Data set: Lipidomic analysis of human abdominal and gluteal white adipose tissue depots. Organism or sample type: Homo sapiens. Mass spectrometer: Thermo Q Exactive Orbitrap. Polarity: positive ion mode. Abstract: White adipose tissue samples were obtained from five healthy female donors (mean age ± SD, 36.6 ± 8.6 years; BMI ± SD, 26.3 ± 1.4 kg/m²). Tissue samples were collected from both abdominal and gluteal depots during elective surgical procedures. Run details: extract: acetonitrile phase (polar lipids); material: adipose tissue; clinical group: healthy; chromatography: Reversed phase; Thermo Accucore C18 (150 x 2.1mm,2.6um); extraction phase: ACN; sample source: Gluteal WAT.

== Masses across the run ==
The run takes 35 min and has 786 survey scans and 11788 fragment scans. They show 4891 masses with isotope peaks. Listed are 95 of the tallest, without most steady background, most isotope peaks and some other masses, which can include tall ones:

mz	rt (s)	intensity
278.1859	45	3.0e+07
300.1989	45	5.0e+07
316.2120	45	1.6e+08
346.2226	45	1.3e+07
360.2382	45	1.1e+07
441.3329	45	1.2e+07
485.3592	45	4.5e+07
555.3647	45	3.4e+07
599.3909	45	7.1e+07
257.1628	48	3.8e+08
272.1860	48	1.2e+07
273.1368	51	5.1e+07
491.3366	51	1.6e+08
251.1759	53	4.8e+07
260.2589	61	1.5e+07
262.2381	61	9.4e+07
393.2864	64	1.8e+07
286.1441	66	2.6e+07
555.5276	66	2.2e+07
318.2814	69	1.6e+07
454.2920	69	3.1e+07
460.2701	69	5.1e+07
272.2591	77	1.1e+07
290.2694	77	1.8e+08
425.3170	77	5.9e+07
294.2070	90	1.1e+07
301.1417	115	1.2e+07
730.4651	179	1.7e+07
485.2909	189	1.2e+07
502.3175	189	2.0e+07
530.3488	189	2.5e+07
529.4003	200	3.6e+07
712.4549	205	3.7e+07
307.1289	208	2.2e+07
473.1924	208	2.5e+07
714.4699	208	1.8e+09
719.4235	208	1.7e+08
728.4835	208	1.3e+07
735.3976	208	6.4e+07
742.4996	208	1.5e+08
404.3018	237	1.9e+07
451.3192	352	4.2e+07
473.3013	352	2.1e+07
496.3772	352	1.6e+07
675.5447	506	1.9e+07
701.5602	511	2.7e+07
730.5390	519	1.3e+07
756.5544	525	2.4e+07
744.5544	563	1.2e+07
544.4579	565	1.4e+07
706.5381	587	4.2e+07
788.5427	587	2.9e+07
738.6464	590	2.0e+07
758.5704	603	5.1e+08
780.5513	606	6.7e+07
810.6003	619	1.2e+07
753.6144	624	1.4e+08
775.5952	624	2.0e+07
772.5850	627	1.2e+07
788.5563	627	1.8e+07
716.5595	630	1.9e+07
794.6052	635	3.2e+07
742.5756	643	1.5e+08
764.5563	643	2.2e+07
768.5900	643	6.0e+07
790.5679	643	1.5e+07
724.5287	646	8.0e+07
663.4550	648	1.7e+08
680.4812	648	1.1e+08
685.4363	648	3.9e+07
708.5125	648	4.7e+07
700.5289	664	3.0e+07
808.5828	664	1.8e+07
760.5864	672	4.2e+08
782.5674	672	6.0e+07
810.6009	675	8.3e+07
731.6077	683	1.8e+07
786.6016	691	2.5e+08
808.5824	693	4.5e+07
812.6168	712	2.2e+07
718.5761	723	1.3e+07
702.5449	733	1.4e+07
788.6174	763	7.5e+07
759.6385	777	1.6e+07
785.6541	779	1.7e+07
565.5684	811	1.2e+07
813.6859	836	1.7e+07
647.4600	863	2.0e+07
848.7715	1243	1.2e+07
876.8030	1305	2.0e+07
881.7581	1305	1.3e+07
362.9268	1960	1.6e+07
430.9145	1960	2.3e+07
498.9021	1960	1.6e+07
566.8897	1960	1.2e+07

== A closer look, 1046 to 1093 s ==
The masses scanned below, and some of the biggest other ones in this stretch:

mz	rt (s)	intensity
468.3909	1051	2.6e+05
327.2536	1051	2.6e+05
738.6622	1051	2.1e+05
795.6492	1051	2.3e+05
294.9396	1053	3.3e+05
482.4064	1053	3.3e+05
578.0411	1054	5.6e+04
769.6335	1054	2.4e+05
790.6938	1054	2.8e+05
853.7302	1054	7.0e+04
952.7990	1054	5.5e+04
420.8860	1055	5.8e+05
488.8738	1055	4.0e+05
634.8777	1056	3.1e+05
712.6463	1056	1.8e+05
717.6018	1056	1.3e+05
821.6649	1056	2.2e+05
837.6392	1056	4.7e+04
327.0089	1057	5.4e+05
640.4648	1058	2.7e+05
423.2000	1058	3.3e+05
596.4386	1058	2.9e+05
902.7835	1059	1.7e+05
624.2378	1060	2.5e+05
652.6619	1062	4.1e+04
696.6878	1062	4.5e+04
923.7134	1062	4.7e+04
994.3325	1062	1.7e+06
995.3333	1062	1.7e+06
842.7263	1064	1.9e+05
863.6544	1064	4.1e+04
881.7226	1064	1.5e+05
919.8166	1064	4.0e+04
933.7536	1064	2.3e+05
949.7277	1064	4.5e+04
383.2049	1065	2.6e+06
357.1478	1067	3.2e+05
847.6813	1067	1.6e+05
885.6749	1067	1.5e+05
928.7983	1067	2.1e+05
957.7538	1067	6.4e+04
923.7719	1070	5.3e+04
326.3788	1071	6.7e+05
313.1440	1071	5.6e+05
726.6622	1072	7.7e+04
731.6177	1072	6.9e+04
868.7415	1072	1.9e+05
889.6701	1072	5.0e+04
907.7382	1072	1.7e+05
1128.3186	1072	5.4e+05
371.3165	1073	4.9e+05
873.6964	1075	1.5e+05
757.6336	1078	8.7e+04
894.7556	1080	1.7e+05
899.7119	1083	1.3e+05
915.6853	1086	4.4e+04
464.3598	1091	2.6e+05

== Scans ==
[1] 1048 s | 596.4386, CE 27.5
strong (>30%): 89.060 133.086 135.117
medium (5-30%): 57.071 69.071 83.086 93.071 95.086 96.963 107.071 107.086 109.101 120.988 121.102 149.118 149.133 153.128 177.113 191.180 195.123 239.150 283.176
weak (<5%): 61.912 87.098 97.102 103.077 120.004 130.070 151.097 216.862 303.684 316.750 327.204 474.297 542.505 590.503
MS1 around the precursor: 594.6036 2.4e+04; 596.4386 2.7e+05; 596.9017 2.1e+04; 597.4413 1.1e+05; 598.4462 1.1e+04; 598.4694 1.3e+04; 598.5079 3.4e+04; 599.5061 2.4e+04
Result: Ion formula probably C30H62NO10+. Confidence 0.52.
Peaks: m/z 283.176 C12H27O7+; m/z 239.150 C10H23O6+; m/z 195.123 C8H19O5+; m/z 191.180 C14H23+; m/z 177.113 C8H17O4+; m/z 153.128 C10H17O+; m/z 151.097 C6H15O4+; m/z 149.133 C11H17+; m/z 149.118 C7H17O3+; m/z 135.117 C10H15+; m/z 133.086 C6H13O3+; m/z 121.102 C9H13+; m/z 109.101 C8H13+; m/z 107.086 C8H11+; m/z 107.071 C4H11O3+; m/z 95.086 C7H11+; m/z 93.071 C7H9+; m/z 89.060 C4H9O2+; m/z 83.086 C6H11+; m/z 69.071 C5H9+; m/z 57.071 C4H9+

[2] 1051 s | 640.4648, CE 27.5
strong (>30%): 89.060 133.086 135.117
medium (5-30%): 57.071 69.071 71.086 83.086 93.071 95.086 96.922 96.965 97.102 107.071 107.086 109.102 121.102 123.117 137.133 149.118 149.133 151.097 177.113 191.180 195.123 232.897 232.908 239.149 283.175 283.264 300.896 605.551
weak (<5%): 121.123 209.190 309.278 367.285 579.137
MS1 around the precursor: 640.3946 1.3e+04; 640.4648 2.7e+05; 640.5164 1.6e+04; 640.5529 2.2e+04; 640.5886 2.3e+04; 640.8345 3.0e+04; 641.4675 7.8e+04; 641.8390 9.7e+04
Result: Ion formula probably C32H66NO11+. The call may need more than this one scan. Confidence 0.79.
Peaks: m/z 283.264 C18H35O2+; m/z 239.149 C10H23O6+; m/z 209.190 C14H25O+; m/z 195.123 C8H19O5+; m/z 191.180 C14H23+; m/z 177.113 C8H17O4+; m/z 151.097 C6H15O4+; m/z 149.133 C11H17+; m/z 149.118 C7H17O3+; m/z 137.133 C10H17+; m/z 135.117 C10H15+; m/z 133.086 C6H13O3+; m/z 123.117 C9H15+; m/z 121.102 C9H13+; m/z 109.102 C8H13+; m/z 107.086 C8H11+; m/z 107.071 C4H11O3+; m/z 97.102 C7H13+; m/z 95.086 C7H11+; m/z 93.071 C7H9+; m/z 89.060 C4H9O2+; m/z 83.086 C6H11+; m/z 71.086 C5H11+; m/z 69.071 C5H9+; m/z 57.071 C4H9+

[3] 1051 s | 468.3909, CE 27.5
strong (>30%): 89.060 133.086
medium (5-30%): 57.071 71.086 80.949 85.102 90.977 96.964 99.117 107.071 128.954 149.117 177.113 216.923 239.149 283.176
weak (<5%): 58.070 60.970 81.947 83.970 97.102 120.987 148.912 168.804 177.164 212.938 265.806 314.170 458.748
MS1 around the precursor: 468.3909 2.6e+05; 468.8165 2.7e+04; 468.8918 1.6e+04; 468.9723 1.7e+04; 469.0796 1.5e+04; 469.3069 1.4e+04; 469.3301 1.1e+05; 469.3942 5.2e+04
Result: Ion formula probably C24H54NO7+. Confidence 0.70.
Peaks: m/z 283.176 C12H27O7+ loss of C12H27N; m/z 239.149 C10H23O6+; m/z 149.117 C7H17O3+; m/z 107.071 C4H11O3+; m/z 99.117 C7H15+; m/z 97.102 C7H13+; m/z 85.102 C6H13+; m/z 71.086 C5H11+; m/z 57.071 C4H9+
Structure candidates for C24H50O7 [M+NH4]+, most likely first: Hexaethylene glycol monododecyl ether, CCCCCCCCCCCCOCCOCCOCCOCCOCCOCCO, p=28%; CCCCCCCCCCC(C)OCCOCCOCCOCCOCCOCCO (in silico), p=5%; CC(C)CC(C)CC(CC(C)C)OCCOCCOCCOCCOCCOCCO, p=4%; CCCCCCCC(CCCC)OCCOCCOCCOCCOCCOCCO, p=3%; none of these, p=60%

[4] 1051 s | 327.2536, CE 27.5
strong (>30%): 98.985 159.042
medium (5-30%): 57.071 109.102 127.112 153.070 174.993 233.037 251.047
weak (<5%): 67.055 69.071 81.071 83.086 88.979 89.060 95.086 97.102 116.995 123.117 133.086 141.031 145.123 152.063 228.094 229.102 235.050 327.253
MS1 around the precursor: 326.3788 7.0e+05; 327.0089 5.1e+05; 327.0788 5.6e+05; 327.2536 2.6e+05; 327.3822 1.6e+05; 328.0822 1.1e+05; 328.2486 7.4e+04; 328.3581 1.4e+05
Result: The ion is C19H35O4+. Possibly formed in the source. The spectrum may be mixed.

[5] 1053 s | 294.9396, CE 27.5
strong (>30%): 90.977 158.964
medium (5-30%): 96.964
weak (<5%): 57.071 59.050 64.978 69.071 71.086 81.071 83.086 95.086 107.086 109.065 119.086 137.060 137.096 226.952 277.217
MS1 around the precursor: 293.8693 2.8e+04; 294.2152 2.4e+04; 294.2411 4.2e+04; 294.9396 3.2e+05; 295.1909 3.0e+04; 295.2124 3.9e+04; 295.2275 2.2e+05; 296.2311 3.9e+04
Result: Reads as salt cluster ion. Confidence 0.80. The spectrum may be mixed.

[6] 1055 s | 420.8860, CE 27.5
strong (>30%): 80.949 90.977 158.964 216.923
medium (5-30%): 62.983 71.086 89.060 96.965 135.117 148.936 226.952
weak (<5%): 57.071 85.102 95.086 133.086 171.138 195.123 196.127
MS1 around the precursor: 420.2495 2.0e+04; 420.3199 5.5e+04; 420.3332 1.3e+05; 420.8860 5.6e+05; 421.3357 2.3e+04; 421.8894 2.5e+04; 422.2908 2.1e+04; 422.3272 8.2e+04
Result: Reads as inorganic or metal-containing ion. Confidence 0.80.

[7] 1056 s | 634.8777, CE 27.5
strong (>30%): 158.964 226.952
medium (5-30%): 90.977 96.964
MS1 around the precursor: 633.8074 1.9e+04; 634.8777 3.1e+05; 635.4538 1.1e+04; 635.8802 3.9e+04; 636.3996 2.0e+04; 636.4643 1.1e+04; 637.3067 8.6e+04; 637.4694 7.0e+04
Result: Reads as salt cluster ion. Confidence 0.80.

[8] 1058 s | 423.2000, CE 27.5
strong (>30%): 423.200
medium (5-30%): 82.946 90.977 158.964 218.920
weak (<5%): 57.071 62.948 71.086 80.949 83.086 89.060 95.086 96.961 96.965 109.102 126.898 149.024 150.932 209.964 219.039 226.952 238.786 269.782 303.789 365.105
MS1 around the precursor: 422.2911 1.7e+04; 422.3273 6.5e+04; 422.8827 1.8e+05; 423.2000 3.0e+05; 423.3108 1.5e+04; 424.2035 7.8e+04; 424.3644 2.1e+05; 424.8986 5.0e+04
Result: The ion is C20H32NaO8+. Another ion of the same compound would help confirm this.

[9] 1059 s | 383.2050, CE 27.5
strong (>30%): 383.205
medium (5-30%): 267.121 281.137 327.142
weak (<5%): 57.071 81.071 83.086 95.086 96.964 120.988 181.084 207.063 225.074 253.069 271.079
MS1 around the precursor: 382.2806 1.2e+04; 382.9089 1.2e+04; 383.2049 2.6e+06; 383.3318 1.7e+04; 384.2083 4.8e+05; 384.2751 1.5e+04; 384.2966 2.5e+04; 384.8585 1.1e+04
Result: [M+Na]+ of C18H32O7, probably Tributyl citrate, CCCCOC(=O)CC(O)(CC(=O)OCCCC)C(=O)OCCCC. Confidence 0.89. Likely class: Carboxylic acids and derivatives.
Peaks: m/z 383.205 C18H32NaO7+ precursor; m/z 327.142 C14H24NaO7+ loss of C4H8; m/z 281.137 C13H22NaO5+ loss of C5H10O2; m/z 271.079 C10H16NaO7+ loss of C8H16; m/z 267.121 C12H20NaO5+ loss of C6H12O2; m/z 207.063 C9H12NaO4+ loss of C9H20O3; m/z 95.086 C7H11+; m/z 81.071 C6H9+
Structure candidates for C18H32O7 [M+Na]+, most likely first: Tributyl citrate, CCCCOC(=O)CC(O)(CC(=O)OCCCC)C(=O)OCCCC, p=89%; tris(2-methylpropyl) 2-hydroxypropane-1,2,3-tricarboxylate, CC(C)COC(=O)CC(O)(CC(=O)OCC(C)C)C(=O)OCC(C)C, p=6%; none of these, p=5%

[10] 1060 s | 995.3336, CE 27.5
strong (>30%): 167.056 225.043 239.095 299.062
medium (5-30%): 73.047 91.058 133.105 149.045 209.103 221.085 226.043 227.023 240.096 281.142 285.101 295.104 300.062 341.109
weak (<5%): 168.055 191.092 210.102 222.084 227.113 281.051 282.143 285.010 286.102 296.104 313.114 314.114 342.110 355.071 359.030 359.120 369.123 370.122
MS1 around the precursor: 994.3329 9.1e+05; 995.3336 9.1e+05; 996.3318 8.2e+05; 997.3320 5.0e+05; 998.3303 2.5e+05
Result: Reads as siloxane background ion. Confidence 0.95.

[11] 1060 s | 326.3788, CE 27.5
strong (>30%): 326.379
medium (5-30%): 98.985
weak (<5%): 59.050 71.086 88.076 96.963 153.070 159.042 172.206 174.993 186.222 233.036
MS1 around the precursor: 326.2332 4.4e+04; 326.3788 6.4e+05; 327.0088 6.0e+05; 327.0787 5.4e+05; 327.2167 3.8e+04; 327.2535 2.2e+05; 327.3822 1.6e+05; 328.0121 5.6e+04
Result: Ion formula probably C22H48N+.

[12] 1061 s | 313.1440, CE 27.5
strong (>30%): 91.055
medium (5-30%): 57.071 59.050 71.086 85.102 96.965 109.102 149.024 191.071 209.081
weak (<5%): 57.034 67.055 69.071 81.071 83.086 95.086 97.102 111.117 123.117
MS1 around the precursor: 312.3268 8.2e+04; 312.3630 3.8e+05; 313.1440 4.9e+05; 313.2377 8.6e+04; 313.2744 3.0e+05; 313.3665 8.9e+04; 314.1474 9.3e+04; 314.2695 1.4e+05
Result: [M+H]+ of C19H20O4; probably Benzyl butyl phthalate, CCCCOC(=O)c1ccccc1C(=O)OCc1ccccc1 or a near isomer. Confidence 0.89. Likely class: Benzene and substituted derivatives. The spectrum may be mixed.
Peaks: m/z 209.081 C11H13O4+ loss of C8H8; m/z 191.071 C11H11O3+ loss of C8H10O; m/z 149.024 C8H5O3+ loss of C11H16O; m/z 109.102 C8H13+; m/z 95.086 C7H11+; m/z 91.055 C7H7+; m/z 85.102 C6H13+; m/z 83.086 C6H11+; m/z 81.071 C6H9+; m/z 71.086 C5H11+; m/z 59.050 C3H7O+; m/z 57.071 C4H9+

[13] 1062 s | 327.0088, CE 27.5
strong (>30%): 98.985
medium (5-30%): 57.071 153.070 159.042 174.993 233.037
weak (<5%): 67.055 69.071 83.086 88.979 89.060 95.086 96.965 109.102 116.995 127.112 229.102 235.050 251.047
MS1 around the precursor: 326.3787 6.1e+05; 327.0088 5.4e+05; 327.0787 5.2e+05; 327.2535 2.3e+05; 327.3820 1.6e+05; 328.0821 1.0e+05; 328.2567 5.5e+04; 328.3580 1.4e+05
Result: Ion formula probably C9H19Cl3O4P+. The spectrum may be mixed.

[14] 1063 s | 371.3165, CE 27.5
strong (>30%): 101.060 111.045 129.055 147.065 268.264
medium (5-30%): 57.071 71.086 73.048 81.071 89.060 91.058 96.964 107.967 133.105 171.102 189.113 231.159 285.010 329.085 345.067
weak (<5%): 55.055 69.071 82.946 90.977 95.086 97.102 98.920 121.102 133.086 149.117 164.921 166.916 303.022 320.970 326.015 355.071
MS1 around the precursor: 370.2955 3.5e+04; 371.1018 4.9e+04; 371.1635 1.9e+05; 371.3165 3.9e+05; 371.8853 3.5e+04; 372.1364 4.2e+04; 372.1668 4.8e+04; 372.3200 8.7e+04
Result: [M+H]+ of C22H42O4; best candidate, uncertain: Di(2-ethylhexyl) adipate, CCCCC(CC)COC(=O)CCCCC(=O)OCC(CC)CCCC. Confidence 0.68. Likely class: Fatty Acyls. The spectrum may be mixed.
Peaks: m/z 231.159 C12H23O4+ loss of C10H20; m/z 189.113 C9H17O4+ loss of C13H26; m/z 171.102 C9H15O3+; m/z 147.065 C6H11O4+; m/z 129.055 C6H9O3+; m/z 111.045 C6H7O2+; m/z 101.060 C5H9O2+; m/z 81.071 C6H9+; m/z 71.086 C5H11+; m/z 57.071 C4H9+; m/z 55.055 C4H7+
Structure candidates for C22H42O4 [M+H]+, most likely first: Di(2-ethylhexyl) adipate, CCCCC(CC)COC(=O)CCCCC(=O)OCC(CC)CCCC, p=68%; Dioctyl adipate, CCCCCCCCOC(=O)CCCCC(=O)OCCCCCCCC, p=8%; none of these, p=24%

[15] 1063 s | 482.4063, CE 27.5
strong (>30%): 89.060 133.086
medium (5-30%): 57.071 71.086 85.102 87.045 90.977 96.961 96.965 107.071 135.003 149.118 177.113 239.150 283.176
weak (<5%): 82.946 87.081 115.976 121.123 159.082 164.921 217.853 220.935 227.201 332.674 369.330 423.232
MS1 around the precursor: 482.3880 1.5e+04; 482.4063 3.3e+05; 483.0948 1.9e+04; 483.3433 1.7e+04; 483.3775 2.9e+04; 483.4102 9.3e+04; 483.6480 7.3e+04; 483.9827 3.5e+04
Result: C25H56NO7+; most likely C25H52O7 as [M+NH4]+. No structure assigned. Confidence 0.87. Likely class: Organooxygen compounds.
Peaks: m/z 283.176 C12H27O7+ loss of C13H29N; m/z 239.150 C10H23O6+; m/z 227.201 C14H27O2+; m/z 149.118 C7H17O3+; m/z 107.071 C4H11O3+; m/z 87.045 C4H7O2+; m/z 85.102 C6H13+; m/z 71.086 C5H11+; m/z 57.071 C4H9+
Structure candidates for C25H52O7 [M+NH4]+, most likely first: CCCCCCCCCCCCCOCCOCCOCCOCCOCCOCCO, p=24%; CCCCCCCCCCCC(C)OCCOCCOCCOCCOCCOCCO (in silico), p=8%; none of these, p=68%

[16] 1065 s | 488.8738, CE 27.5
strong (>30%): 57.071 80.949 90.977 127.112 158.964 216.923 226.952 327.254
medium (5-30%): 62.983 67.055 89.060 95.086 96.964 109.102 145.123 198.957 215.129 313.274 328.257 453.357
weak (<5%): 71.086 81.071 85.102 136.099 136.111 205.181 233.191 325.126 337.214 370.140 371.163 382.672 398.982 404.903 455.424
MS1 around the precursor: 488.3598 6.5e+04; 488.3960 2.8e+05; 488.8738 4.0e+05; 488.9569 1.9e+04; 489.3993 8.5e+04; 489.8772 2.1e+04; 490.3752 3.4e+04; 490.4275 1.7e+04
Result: Probably not a sample metabolite as such: salt cluster ion, C6O6ClF9Na5+. Confidence 0.73.

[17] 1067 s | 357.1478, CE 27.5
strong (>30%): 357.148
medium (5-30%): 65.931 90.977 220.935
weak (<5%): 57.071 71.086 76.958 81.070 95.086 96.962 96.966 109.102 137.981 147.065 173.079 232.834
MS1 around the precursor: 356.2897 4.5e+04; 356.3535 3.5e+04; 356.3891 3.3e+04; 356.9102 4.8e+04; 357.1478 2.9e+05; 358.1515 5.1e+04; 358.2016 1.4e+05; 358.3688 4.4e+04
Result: Small ions: 109.102 C8H13+, 95.086 C7H11+, 81.070 C6H9+, 71.086 C5H11+. No confident formula. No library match.

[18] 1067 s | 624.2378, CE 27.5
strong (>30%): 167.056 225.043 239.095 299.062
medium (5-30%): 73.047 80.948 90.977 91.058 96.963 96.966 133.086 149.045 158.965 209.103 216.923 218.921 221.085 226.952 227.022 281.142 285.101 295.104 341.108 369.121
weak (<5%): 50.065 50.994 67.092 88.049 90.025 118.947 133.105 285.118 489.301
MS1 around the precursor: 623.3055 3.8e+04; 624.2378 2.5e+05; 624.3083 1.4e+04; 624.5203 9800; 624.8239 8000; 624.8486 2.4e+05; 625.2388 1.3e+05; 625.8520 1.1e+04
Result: Reads as siloxane background ion. Confidence 0.95.

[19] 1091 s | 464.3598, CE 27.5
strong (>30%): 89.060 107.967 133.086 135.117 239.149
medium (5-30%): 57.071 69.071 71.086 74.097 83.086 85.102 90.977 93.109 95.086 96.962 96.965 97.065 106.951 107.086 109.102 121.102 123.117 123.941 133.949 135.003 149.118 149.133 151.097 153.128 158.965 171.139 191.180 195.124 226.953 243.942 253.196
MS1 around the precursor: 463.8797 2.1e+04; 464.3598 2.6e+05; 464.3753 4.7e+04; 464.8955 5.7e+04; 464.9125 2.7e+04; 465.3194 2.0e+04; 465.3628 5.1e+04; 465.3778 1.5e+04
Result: Ion formula probably C24H50NO7+. The call may need more than this one scan. Confidence 0.81.
Peaks: m/z 253.196 C19H25+; m/z 239.149 C10H23O6+; m/z 195.124 C8H19O5+; m/z 191.180 C14H23+; m/z 171.139 C10H19O2+; m/z 153.128 C10H17O+; m/z 151.097 C6H15O4+; m/z 149.133 C11H17+; m/z 149.118 C7H17O3+; m/z 135.117 C10H15+; m/z 123.117 C9H15+; m/z 121.102 C9H13+; m/z 109.102 C8H13+; m/z 107.086 C8H11+; m/z 97.065 C6H9O+; m/z 95.086 C7H11+; m/z 85.102 C6H13+; m/z 83.086 C6H11+; m/z 71.086 C5H11+; m/z 69.071 C5H9+; m/z 57.071 C4H9+
Structure candidates for C24H46O7 [M+NH4]+, most likely first: Tetraethylene glycol di(2-ethylhexanoate), CCCCC(CC)C(=O)OCCOCCOCCOCCOC(=O)C(CC)CCCC, p=48%; 2-[2-[2-(2-octanoyloxyethoxy)ethoxy]ethoxy]ethyl octanoate, CCCCCCCC(=O)OCCOCCOCCOCCOC(=O)CCCCCCC, p=3%; none of these, p=49%

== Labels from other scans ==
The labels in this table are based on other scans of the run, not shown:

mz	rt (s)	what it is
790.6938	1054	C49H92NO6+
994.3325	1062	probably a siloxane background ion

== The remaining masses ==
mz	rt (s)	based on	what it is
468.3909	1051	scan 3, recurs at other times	tentatively C24H54NO7+ (perhaps background, or a peak's tail)
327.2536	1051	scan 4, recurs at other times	probably C19H35O4+ (the spectrum may be mixed) (perhaps background, or a peak's tail)
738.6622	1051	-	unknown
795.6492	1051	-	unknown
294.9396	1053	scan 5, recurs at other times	probably a salt cluster ion (perhaps background, or a peak's tail)
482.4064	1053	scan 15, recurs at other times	probably C25H52O7 [M+NH4]+ (perhaps background, or a peak's tail)
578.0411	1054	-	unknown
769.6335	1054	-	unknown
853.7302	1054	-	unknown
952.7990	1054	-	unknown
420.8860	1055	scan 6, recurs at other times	probably an inorganic or metal-containing ion (perhaps background, or a peak's tail)
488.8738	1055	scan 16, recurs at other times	probably a salt cluster ion (perhaps background, or a peak's tail)
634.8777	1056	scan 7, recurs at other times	probably a salt cluster ion (perhaps background, or a peak's tail)
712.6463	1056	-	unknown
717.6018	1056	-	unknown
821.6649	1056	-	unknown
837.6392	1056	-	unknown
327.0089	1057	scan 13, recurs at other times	tentatively C9H19Cl3O4P+ (the spectrum may be mixed) (perhaps background, or a peak's tail)
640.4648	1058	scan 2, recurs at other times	tentatively C32H66NO11+ (perhaps background, or a peak's tail)
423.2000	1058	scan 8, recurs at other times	probably C20H32NaO8+ (perhaps background, or a peak's tail)
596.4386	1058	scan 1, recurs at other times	tentatively C30H62NO10+ (perhaps background, or a peak's tail)
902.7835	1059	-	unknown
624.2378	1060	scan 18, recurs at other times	probably a siloxane background ion (perhaps background, or a peak's tail)
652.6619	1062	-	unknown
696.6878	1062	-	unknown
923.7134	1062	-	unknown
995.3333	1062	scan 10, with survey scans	probably an isotope peak of 994.3325
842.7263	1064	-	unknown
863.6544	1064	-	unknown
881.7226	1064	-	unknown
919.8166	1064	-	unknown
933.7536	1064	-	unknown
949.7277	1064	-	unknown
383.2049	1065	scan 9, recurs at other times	likely Tributyl citrate, C18H32O7 [M+Na]+, usually a lab contaminant (perhaps background, or a peak's tail)
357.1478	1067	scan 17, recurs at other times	unknown (perhaps background, or a peak's tail)
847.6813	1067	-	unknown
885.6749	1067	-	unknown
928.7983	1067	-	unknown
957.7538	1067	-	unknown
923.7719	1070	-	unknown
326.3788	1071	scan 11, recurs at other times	tentatively C22H48N+ (perhaps background, or a peak's tail)
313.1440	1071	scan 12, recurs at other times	likely Benzyl butyl phthalate or an isomer, C19H20O4 [M+H]+ (the spectrum may be mixed), usually a lab contaminant (perhaps background, or a peak's tail)
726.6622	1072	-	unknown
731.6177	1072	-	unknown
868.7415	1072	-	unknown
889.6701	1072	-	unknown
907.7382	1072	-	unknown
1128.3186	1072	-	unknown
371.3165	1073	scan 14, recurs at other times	tentatively Di(2-ethylhexyl) adipate, C22H42O4 [M+H]+ (the spectrum may be mixed), usually a lab contaminant (perhaps background, or a peak's tail)
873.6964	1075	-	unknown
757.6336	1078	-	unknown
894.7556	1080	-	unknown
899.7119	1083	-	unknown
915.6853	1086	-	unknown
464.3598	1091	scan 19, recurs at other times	tentatively C24H50NO7+ (perhaps background, or a peak's tail)